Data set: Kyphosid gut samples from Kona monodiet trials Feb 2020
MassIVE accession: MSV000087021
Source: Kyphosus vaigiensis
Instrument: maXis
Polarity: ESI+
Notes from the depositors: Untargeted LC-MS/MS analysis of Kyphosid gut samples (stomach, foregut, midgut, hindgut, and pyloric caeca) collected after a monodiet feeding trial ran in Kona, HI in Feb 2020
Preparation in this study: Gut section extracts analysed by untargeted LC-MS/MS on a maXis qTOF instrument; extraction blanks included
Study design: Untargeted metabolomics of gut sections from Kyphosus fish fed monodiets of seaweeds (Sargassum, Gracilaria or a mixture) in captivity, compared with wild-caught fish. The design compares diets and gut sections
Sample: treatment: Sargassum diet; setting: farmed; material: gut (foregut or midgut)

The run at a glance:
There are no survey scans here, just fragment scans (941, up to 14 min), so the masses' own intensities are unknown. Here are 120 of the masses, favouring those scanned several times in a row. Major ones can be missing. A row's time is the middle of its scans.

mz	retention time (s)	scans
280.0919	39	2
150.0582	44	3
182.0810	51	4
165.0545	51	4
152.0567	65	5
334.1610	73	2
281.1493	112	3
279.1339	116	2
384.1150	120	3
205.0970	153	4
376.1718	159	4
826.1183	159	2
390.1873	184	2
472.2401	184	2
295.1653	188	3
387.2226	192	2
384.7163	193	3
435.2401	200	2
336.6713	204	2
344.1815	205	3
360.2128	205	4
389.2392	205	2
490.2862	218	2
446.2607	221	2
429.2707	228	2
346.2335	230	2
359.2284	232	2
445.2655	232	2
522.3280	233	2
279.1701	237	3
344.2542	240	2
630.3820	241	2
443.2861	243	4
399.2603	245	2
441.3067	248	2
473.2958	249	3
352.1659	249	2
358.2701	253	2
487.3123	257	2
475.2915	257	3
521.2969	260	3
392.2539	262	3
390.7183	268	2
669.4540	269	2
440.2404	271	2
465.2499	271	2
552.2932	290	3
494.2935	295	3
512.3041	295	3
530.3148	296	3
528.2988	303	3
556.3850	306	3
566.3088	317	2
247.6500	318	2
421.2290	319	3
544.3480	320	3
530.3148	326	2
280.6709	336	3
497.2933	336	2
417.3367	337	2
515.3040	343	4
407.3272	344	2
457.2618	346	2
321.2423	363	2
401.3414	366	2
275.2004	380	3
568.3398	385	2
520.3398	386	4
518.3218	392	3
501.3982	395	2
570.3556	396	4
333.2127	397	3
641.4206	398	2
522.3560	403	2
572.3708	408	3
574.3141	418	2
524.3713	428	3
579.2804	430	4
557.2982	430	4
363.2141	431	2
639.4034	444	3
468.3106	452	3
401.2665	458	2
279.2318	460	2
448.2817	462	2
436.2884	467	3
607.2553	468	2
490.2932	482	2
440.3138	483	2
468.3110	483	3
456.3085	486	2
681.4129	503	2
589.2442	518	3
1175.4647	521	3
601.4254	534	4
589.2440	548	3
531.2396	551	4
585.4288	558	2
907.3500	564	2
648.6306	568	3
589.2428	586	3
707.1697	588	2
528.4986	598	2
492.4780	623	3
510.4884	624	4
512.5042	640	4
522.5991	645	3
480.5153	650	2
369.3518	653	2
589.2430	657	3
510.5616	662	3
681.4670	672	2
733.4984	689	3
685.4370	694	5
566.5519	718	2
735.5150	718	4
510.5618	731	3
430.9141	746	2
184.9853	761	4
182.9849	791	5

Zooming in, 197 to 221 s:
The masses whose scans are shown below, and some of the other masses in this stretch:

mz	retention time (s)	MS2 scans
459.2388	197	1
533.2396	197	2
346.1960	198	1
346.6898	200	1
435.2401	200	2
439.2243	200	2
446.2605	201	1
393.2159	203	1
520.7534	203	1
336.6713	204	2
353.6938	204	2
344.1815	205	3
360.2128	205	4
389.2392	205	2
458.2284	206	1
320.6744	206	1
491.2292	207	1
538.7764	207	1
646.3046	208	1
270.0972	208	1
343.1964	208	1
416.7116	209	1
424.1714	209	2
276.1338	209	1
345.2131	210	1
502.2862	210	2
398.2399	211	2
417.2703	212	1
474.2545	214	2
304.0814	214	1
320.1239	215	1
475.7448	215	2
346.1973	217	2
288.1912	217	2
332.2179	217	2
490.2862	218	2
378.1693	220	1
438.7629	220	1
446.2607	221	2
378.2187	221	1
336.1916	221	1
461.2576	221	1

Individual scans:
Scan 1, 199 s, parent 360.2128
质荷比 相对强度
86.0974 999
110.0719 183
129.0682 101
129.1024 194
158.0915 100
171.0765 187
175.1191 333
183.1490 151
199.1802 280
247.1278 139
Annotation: Composition C16H30N3O6+; not identified further. Confidence 0.96. Class: Carboxylic acids and derivatives.
Assigned peaks: 86.0974 C5H12N+; 110.0719 C5H8N3+; 129.1024 C6H13N2O+; 171.0765 C7H11N2O3+; 183.1490 C10H19N2O+; 199.1802 C11H23N2O+
Candidates for C16H29N3O6 [M+H]+, with the chance of each: Leu-Leu-Asp, CC(C)CC(N)C(=O)NC(CC(C)C)C(=O)NC(CC(=O)O)C(=O)O (0.15); Leu-Asp-Leu, CC(C)CC(N)C(=O)NC(CC(=O)O)C(=O)NC(CC(C)C)C(=O)O (0.12); Leu-Ile-Asp, CCC(C)C(NC(=O)C(N)CC(C)C)C(=O)NC(CC(=O)O)C(=O)O (0.08); Ile-Ile-Asp, CCC(C)C(N)C(=O)NC(C(=O)NC(CC(=O)O)C(=O)O)C(C)CC (0.08); Ile-Leu-Asp, CCC(C)C(N)C(=O)NC(CC(C)C)C(=O)NC(CC(=O)O)C(=O)O (0.07); not listed (0.50)

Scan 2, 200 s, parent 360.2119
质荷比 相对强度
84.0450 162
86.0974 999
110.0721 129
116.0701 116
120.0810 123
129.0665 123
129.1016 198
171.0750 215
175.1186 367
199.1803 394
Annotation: Likely formula C16H29N3O6 ([M+H]+, ion C16H30N3O6+). A better scan would help confirm this. Confidence 0.81.
Assigned peaks: 84.0450 C4H6NO+; 86.0974 C5H12N+; 110.0721 C5H8N3+; 116.0701 C5H10NO2+; 120.0810 C8H10N+; 129.0665 C5H9N2O2+; 129.1016 C6H13N2O+; 199.1803 C11H23N2O+
Candidates for C16H29N3O6 [M+H]+, with the chance of each: Leu-Val-Glu, CC(C)CC(N)C(=O)NC(C(=O)NC(CCC(=O)O)C(=O)O)C(C)C (0.07); Ile-Val-Glu, CCC(C)C(N)C(=O)NC(C(=O)NC(CCC(=O)O)C(=O)O)C(C)C (0.05); not listed (0.88)

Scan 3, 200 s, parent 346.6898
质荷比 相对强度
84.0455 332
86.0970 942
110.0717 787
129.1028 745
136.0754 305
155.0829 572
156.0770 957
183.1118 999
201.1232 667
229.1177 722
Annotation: By mass alone: 136.0754 C8H10NO+, 129.1028 C6H13N2O+, 110.0717 C5H8N3+, 86.0970 C5H12N+. Formula: undetermined. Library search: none.

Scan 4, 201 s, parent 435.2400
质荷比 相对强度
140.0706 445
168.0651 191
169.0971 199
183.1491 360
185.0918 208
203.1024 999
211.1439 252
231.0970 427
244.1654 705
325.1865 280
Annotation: Probably not a sample metabolite as such: magnesium adduct ion, MgC15H38N3O8Na+. Confidence 0.59.

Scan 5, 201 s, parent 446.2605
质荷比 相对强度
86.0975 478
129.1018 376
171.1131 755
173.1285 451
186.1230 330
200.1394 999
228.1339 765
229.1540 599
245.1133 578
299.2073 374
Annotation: Likely formula C19H35N5O7 ([M+H]+, ion C19H36N5O7+). A better scan would help confirm this. Confidence 0.85.
Assigned peaks: 86.0975 C5H12N+; 129.1018 C6H13N2O+; 171.1131 C8H15N2O2+; 173.1285 C8H17N2O2+; 186.1230 C8H16N3O2+; 200.1394 C9H18N3O2+; 228.1339 C10H18N3O3+; 229.1540 C11H21N2O3+; 245.1133 C10H17N2O5+; 299.2073 C14H27N4O3+
Candidates for C19H35N5O7 [M+H]+, with the chance of each: CC(C)CC(NC(=O)C(NC(=O)C(N)CC(N)=O)C(C)C)C(=O)NC(C(=O)O)C(C)O (in silico) (0.07); CCC(C)C(NC(=O)C(NC(=O)C(N)CC(N)=O)C(C)C)C(=O)NC(C(=O)O)C(C)O (in silico) (0.04); not listed (0.89)

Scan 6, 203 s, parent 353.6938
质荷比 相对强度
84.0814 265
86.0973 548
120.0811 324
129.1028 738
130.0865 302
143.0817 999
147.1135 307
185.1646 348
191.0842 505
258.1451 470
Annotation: By mass alone: 143.0817 C6H11N2O2+, 130.0865 C6H12NO2+, 129.1028 C6H13N2O+, 120.0811 C8H10N+, 84.0814 C5H10N+. Formula: undetermined. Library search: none.

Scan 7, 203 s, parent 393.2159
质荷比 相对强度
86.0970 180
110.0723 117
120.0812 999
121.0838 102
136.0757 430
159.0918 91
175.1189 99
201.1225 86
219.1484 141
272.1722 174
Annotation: By mass alone: 159.0918 C10H11N2+, 136.0757 C8H10NO+, 120.0812 C8H10N+, 86.0970 C5H12N+. Formula: undetermined. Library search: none.

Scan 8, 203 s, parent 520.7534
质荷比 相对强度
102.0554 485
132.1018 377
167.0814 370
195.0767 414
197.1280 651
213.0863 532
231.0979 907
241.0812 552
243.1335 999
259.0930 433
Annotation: By mass alone: 167.0814 C8H11N2O2+, 132.1018 C6H14NO2+, 102.0554 C4H8NO2+. Formula: undetermined. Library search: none.

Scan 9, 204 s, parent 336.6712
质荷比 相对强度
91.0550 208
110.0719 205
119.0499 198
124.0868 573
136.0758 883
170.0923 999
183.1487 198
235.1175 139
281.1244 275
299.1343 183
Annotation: By mass alone: 136.0758 C8H10NO+, 124.0868 C6H10N3+. Formula: undetermined. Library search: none.

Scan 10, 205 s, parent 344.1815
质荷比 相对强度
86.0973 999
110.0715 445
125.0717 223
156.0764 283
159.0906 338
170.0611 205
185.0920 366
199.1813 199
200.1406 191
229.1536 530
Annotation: Likely formula C15H25N3O6 ([M+H]+, ion C15H26N3O6+). Confidence 0.94.
Assigned peaks: 86.0973 C5H12N+; 110.0715 C5H8N3+; 125.0717 C6H9N2O+; 156.0764 C6H10N3O2+; 170.0611 C11H8NO+; 185.0920 C8H13N2O3+; 199.1813 C11H23N2O+

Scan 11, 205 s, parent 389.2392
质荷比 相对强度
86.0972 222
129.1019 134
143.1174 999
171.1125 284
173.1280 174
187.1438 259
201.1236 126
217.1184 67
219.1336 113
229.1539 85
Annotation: Likely formula C17H32N4O6 ([M+H]+, ion C17H33N4O6+). Confidence 0.96.
Assigned peaks: 86.0972 C5H12N+; 129.1019 C6H13N2O+; 143.1174 C7H15N2O+; 171.1125 C8H15N2O2+; 173.1280 C8H17N2O2+; 187.1438 C9H19N2O2+; 201.1236 C9H17N2O3+; 217.1184 C9H17N2O4+; 219.1336 C9H19N2O4+; 229.1539 C11H21N2O3+

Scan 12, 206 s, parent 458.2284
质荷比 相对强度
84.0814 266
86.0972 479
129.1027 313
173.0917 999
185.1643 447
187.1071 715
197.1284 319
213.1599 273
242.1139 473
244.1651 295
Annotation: By mass alone: 173.0917 C7H13N2O3+, 129.1027 C6H13N2O+, 84.0814 C5H10N+. Formula: undetermined. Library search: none.

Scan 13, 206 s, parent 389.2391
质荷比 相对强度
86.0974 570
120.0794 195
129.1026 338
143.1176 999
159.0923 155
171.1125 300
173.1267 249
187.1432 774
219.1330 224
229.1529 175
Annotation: Likely formula C17H32N4O6 ([M+H]+, ion C17H33N4O6+). Confidence 0.96.
Assigned peaks: 86.0974 C5H12N+; 129.1026 C6H13N2O+; 143.1176 C7H15N2O+; 159.0923 C10H11N2+; 171.1125 C8H15N2O2+

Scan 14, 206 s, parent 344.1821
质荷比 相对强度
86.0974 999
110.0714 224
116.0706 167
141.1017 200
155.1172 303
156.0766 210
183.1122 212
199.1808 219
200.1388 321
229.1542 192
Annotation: Likely formula C15H25N3O6 ([M+H]+, ion C15H26N3O6+). Confidence 0.94.
Assigned peaks: 86.0974 C5H12N+; 110.0714 C5H8N3+; 116.0706 C5H10NO2+; 141.1017 C7H13N2O+; 155.1172 C8H15N2O+; 156.0766 C6H10N3O2+; 183.1122 C9H15N2O2+; 199.1808 C11H23N2O+; 200.1388 C9H18N3O2+; 229.1542 C11H21N2O3+

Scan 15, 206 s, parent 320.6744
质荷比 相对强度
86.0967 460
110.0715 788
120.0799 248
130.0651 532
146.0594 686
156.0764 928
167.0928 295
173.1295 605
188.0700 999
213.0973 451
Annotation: By mass alone: 110.0715 C5H8N3+, 86.0967 C5H12N+. Formula: undetermined. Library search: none.

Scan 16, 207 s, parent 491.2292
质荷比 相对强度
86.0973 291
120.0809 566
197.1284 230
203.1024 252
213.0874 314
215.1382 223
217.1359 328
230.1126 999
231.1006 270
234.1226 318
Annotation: By mass alone: 120.0809 C8H10N+. Formula: undetermined. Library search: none.

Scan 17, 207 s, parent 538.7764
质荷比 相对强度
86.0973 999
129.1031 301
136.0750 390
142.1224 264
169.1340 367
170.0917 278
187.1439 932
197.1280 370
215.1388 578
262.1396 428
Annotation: By mass alone: 169.1340 C9H17N2O+, 142.1224 C8H16NO+. Formula: undetermined. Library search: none.

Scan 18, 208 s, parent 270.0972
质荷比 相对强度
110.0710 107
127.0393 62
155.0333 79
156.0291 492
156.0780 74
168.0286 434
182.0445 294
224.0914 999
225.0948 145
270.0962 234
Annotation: Likely formula C12H15NO6 ([M+H]+, ion C12H16NO6+). Confidence 0.96. Class: Carboxylic acids and derivatives.
Assigned peaks: 127.0393 C6H7O3+; 155.0333 C7H7O4+; 156.0291 C6H6NO4+; 168.0286 C7H6NO4+; 182.0445 C8H8NO4+ loss of C4H8O2; 224.0914 C11H14NO4+ loss of CH2O2; 270.0962 C12H16NO6+ precursor
Candidates for C12H15NO6 [M+H]+, with the chance of each: CC(C)CC(NC(=O)c1ccc(C(=O)O)o1)C(=O)O (in silico) (0.05); CC(C)CC(NC(=O)c1cc(=O)c(O)co1)C(=O)O (in silico) (0.05); not listed (0.90)

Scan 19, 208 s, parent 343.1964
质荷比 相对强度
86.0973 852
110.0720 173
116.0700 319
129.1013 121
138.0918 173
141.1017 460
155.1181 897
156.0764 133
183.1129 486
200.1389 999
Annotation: Likely formula C15H26N4O5 ([M+H]+, ion C15H27N4O5+). Confidence 0.96. Class: Carboxylic acids and derivatives.
Assigned peaks: 86.0973 C5H12N+; 110.0720 C5H8N3+; 116.0700 C5H10NO2+; 138.0918 C8H12NO+; 141.1017 C7H13N2O+; 155.1181 C8H15N2O+; 156.0764 C6H10N3O2+; 183.1129 C9H15N2O2+; 200.1389 C9H18N3O2+
Candidates for C15H26N4O5 [M+H]+, with the chance of each: Asn-Ile-Pro, CCC(C)C(NC(=O)C(N)CC(N)=O)C(=O)N1CCCC1C(=O)O (0.15); Asn-Leu-Pro, CC(C)CC(NC(=O)C(N)CC(N)=O)C(=O)N1CCCC1C(=O)O (0.03); not listed (0.82)

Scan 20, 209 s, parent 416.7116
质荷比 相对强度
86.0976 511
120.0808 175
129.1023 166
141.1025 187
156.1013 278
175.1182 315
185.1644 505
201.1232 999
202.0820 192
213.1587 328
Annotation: By mass alone: 141.1025 C7H13N2O+, 129.1023 C6H13N2O+, 120.0808 C8H10N+. Formula: undetermined. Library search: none.

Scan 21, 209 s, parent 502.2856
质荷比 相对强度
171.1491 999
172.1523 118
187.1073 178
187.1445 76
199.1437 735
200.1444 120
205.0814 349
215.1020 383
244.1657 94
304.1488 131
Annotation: By mass alone: 171.1491 C9H19N2O+. Formula: undetermined. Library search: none.

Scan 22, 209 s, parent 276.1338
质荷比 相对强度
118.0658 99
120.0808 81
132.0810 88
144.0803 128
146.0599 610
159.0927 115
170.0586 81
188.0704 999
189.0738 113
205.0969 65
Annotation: Composition C14H18N3O3+; not identified further. Confidence 1.00. Class: Carboxylic acids and derivatives. May be an in-source fragment.
Assigned peaks: 118.0658 C8H8N+; 120.0808 C8H10N+; 132.0810 C9H10N+; 144.0803 C10H10N+; 146.0599 C9H8NO+; 159.0927 C10H11N2+; 188.0704 C11H10NO2+ loss of C3H8N2O; 205.0969 C11H13N2O2+ loss of C3H5NO

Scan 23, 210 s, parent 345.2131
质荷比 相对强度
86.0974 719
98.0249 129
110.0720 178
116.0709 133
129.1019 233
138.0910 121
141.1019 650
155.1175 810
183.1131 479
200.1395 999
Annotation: Likely formula C15H28N4O5 ([M+H]+, ion C15H29N4O5+). Confidence 0.99.
Assigned peaks: 86.0974 C5H12N+; 110.0720 C5H8N3+; 116.0709 C5H10NO2+; 129.1019 C6H13N2O+; 138.0910 C8H12NO+; 141.1019 C7H13N2O+; 155.1175 C8H15N2O+; 183.1131 C9H15N2O2+; 200.1395 C9H18N3O2+
Candidates for C15H28N4O5 [M+H]+, with the chance of each: Asn-Leu-Val, CC(C)CC(NC(=O)C(N)CC(N)=O)C(=O)NC(C(=O)O)C(C)C (0.15); Asn-Ile-Val, CCC(C)C(NC(=O)C(N)CC(N)=O)C(=O)NC(C(=O)O)C(C)C (0.11); not listed (0.74)

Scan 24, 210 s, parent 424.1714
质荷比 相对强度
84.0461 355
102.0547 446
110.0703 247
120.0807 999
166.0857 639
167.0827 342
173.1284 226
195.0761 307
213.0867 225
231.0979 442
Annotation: Tentatively Glu-Glu-Phe, NC(CCC(=O)O)C(=O)NC(CCC(=O)O)C(=O)NC(Cc1ccccc1)C(=O)O or a related isomer (C19H25N3O8, [M+H]+). Confidence 0.63. Class: Polypeptides.
Assigned peaks: 102.0547 C4H8NO2+; 120.0807 C8H10N+; 166.0857 C9H12NO2+; 173.1284 C8H17N2O2+; 195.0761 C9H11N2O3+; 213.0867 C9H13N2O4+; 231.0979 C9H15N2O5+

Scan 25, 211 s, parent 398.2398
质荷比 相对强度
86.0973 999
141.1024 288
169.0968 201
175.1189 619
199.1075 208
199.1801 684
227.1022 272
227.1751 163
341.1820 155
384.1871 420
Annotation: By mass alone: 141.1024 C7H13N2O+. Formula: undetermined. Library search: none.

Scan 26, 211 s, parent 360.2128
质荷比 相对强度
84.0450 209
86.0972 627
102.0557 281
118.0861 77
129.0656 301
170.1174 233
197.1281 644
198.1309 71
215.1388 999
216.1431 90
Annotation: Likely formula C16H29N3O6 ([M+H]+, ion C16H30N3O6+). Confidence 0.99.
Assigned peaks: 84.0450 C4H6NO+; 86.0972 C5H12N+; 102.0557 C4H8NO2+; 118.0861 C5H12NO2+; 129.0656 C5H9N2O2+; 170.1174 C9H16NO2+; 197.1281 C10H17N2O2+; 215.1388 C10H19N2O3+
Candidates for C16H29N3O6 [M+H]+, with the chance of each: Glu-Ile-Val, CCC(C)C(NC(=O)C(N)CCC(=O)O)C(=O)NC(C(=O)O)C(C)C (0.12); Glu-Leu-Val, CC(C)CC(NC(=O)C(N)CCC(=O)O)C(=O)NC(C(=O)O)C(C)C (0.08); not listed (0.80)

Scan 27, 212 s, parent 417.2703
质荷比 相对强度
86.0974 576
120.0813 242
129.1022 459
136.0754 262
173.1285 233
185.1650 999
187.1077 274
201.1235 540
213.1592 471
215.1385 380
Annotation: Ion formula probably C19H37N4O6+. Confidence 0.59.
Assigned peaks: 86.0974 C5H12N+; 120.0813 C8H10N+; 129.1022 C6H13N2O+; 136.0754 C8H10NO+; 173.1285 C8H17N2O2+; 185.1650 C10H21N2O+; 187.1077 C8H15N2O3+; 201.1235 C9H17N2O3+; 213.1592 C11H21N2O2+; 215.1385 C10H19N2O3+

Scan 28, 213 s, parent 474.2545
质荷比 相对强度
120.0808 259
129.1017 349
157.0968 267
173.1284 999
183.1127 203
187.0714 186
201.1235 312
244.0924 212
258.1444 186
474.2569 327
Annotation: Likely formula C20H35N5O8 ([M+H]+, ion C20H36N5O8+). A better scan would help confirm this. Confidence 0.80.
Assigned peaks: 120.0808 C8H10N+; 129.1017 C6H13N2O+; 157.0968 C7H13N2O2+; 173.1284 C8H17N2O2+; 183.1127 C9H15N2O2+; 187.0714 C7H11N2O4+; 201.1235 C9H17N2O3+; 244.0924 C9H14N3O5+; 258.1444 C11H20N3O4+; 474.2569 C20H36N5O8+ precursor

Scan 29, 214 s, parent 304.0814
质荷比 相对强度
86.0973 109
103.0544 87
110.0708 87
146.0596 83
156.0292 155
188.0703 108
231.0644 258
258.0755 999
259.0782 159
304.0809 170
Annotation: Likely formula C15H13NO6 ([M+H]+, ion C15H14NO6+). Confidence 0.92.
Assigned peaks: 103.0544 C8H7+; 146.0596 C9H8NO+; 156.0292 C6H6NO4+; 188.0703 C11H10NO2+; 231.0644 C13H11O4+ loss of C2H3NO2; 258.0755 C14H12NO4+ loss of CH2O2; 304.0809 C15H14NO6+ precursor
Candidates for C15H13NO6 [M+H]+, with the chance of each: O=C(NC(Cc1ccccc1)C(=O)O)c1cc(=O)c(O)co1 (in silico) (0.09); O=C(O)C1=CC(=O)N(C(Cc2ccccc2)C(=O)O)C(=O)C1 (0.06); O=C1C=C(O)C(=O)C(NC(Cc2ccccc2)C(=O)O)=C1O (in silico) (0.03); not listed (0.82)

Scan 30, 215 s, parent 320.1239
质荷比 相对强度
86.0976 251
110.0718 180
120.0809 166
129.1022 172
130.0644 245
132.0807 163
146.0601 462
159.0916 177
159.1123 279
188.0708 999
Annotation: Tentatively aspartyltryptophan, NC(CC(=O)O)C(=O)NC(Cc1c[nH]c2ccccc12)C(=O)O or a related isomer (C15H17N3O5, [M+H]+). Confidence 0.57.
Assigned peaks: 110.0718 C5H8N3+; 120.0809 C8H10N+; 129.1022 C6H13N2O+; 130.0644 C9H8N+; 132.0807 C9H10N+; 146.0601 C9H8NO+; 159.0916 C10H11N2+; 188.0708 C11H10NO2+

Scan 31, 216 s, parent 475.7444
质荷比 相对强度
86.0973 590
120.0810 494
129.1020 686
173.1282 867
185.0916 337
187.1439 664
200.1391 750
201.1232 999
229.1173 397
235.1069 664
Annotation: By mass alone: 129.1020 C6H13N2O+, 120.0810 C8H10N+. Formula: undetermined. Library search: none.

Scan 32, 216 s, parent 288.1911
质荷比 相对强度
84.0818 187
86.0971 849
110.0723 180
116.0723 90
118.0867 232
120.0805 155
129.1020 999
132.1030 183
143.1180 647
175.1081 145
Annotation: Likely formula C13H25N3O4 ([M+H]+, ion C13H26N3O4+). Confidence 0.93.
Assigned peaks: 84.0818 C5H10N+; 86.0971 C5H12N+; 118.0867 C5H12NO2+; 120.0805 C8H10N+; 129.1020 C6H13N2O+; 143.1180 C7H15N2O+; 175.1081 C7H15N2O3+
Candidates for C13H25N3O4 [M+H]+, with the chance of each: Gly-Val-Leu, CC(C)CC(NC(=O)C(NC(=O)CN)C(C)C)C(=O)O (0.10); Gly-Leu-Val, CC(C)CC(NC(=O)CN)C(=O)NC(C(=O)O)C(C)C (0.08); Leu-Gly-Val, CC(C)CC(N)C(=O)NCC(=O)NC(C(=O)O)C(C)C (0.07); Gly-Ile-Val, CCC(C)C(NC(=O)CN)C(=O)NC(C(=O)O)C(C)C (0.06); Gly-Val-Ile, CCC(C)C(NC(=O)C(NC(=O)CN)C(C)C)C(=O)O (0.05); not listed (0.64)

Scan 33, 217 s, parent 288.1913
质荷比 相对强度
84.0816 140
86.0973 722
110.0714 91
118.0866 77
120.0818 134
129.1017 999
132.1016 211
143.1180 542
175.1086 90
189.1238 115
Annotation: Likely formula C13H25N3O4 ([M+H]+, ion C13H26N3O4+). Confidence 0.94.
Assigned peaks: 84.0816 C5H10N+; 86.0973 C5H12N+; 110.0714 C5H8N3+; 118.0866 C5H12NO2+; 120.0818 C8H10N+; 129.1017 C6H13N2O+; 132.1016 C6H14NO2+; 143.1180 C7H15N2O+; 175.1086 C7H15N2O3+; 189.1238 C8H17N2O3+ loss of C5H9NO
Candidates for C13H25N3O4 [M+H]+, with the chance of each: Gly-Val-Leu, CC(C)CC(NC(=O)C(NC(=O)CN)C(C)C)C(=O)O (0.10); Gly-Leu-Val, CC(C)CC(NC(=O)CN)C(=O)NC(C(=O)O)C(C)C (0.08); Leu-Gly-Val, CC(C)CC(N)C(=O)NCC(=O)NC(C(=O)O)C(C)C (0.07); Gly-Ile-Val, CCC(C)C(NC(=O)CN)C(=O)NC(C(=O)O)C(C)C (0.06); Gly-Val-Ile, CCC(C)C(NC(=O)C(NC(=O)CN)C(C)C)C(=O)O (0.05); not listed (0.64)

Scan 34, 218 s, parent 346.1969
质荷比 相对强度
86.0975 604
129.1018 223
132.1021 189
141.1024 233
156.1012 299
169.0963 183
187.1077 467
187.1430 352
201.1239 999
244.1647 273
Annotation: Tentatively Leu-Asp-Val, CC(C)CC(N)C(=O)NC(CC(=O)O)C(=O)NC(C(=O)O)C(C)C or a related isomer (C15H27N3O6, [M+H]+). Confidence 0.51.
Assigned peaks: 129.1018 C6H13N2O+; 132.1021 C6H14NO2+; 141.1024 C7H13N2O+; 156.1012 C8H14NO2+; 169.0963 C8H13N2O2+; 187.1077 C8H15N2O3+; 201.1239 C9H17N2O3+

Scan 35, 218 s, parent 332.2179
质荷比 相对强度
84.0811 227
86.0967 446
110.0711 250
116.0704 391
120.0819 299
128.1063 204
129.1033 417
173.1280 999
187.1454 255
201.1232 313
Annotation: Likely formula C15H29N3O5 ([M+H]+, ion C15H30N3O5+). A better scan would help confirm this. Confidence 0.76.
Assigned peaks: 84.0811 C5H10N+; 86.0967 C5H12N+; 110.0711 C5H8N3+; 116.0704 C5H10NO2+; 120.0819 C8H10N+; 128.1063 C7H14NO+; 129.1033 C6H13N2O+; 173.1280 C8H17N2O2+; 201.1232 C9H17N2O3+
Candidates for C15H29N3O5 [M+H]+, with the chance of each: Thr-Ile-Val, CCC(C)C(NC(=O)C(N)C(C)O)C(=O)NC(C(=O)O)C(C)C (0.09); Thr-Leu-Val, CC(C)CC(NC(=O)C(N)C(C)O)C(=O)NC(C(=O)O)C(C)C (0.04); not listed (0.87)

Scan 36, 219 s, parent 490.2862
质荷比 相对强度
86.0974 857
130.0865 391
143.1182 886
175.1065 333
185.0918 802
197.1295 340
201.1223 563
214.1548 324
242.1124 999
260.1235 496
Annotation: Likely formula C21H39N5O8 ([M+H]+, ion C21H40N5O8+). Confidence 0.84. Class: Polypeptides. A better scan would help confirm this.
Assigned peaks: 86.0974 C5H12N+; 130.0865 C6H12NO2+; 143.1182 C7H15N2O+; 185.0918 C8H13N2O3+; 197.1295 C10H17N2O2+; 214.1548 C10H20N3O2+; 260.1235 C10H18N3O5+

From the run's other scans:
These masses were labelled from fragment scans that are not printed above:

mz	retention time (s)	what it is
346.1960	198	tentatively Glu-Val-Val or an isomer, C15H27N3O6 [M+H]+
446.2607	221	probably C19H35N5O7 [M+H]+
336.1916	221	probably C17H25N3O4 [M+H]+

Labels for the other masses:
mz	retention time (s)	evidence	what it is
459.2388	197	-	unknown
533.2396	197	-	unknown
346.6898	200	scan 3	unknown
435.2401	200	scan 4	probably a magnesium adduct ion
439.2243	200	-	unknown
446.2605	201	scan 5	probably C19H35N5O7 [M+H]+
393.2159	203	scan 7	unknown
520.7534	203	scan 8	unknown
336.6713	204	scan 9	unknown
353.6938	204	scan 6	unknown
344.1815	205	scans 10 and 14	probably C15H25N3O6 [M+H]+
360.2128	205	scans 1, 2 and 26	probably C16H29N3O6 [M+H]+
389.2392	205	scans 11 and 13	probably C17H32N4O6 [M+H]+
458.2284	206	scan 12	unknown
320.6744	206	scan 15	unknown
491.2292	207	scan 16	unknown
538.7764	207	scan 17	unknown
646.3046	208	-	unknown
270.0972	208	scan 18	probably C12H15NO6 [M+H]+
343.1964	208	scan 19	probably C15H26N4O5 [M+H]+
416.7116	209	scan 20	unknown
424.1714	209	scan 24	tentatively Glu-Glu-Phe or an isomer, C19H25N3O8 [M+H]+
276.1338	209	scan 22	C14H18N3O3+
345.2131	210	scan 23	probably C15H28N4O5 [M+H]+
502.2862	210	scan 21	unknown
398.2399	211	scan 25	unknown
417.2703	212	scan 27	tentatively C19H37N4O6+
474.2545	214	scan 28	probably C20H35N5O8 [M+H]+
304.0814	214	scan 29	probably C15H13NO6 [M+H]+
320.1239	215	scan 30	tentatively aspartyltryptophan or an isomer, C15H17N3O5 [M+H]+
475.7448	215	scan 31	unknown
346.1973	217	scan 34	tentatively Leu-Asp-Val or an isomer, C15H27N3O6 [M+H]+
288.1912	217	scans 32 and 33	probably C13H25N3O4 [M+H]+
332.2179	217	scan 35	probably C15H29N3O5 [M+H]+
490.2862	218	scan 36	probably C21H39N5O8 [M+H]+
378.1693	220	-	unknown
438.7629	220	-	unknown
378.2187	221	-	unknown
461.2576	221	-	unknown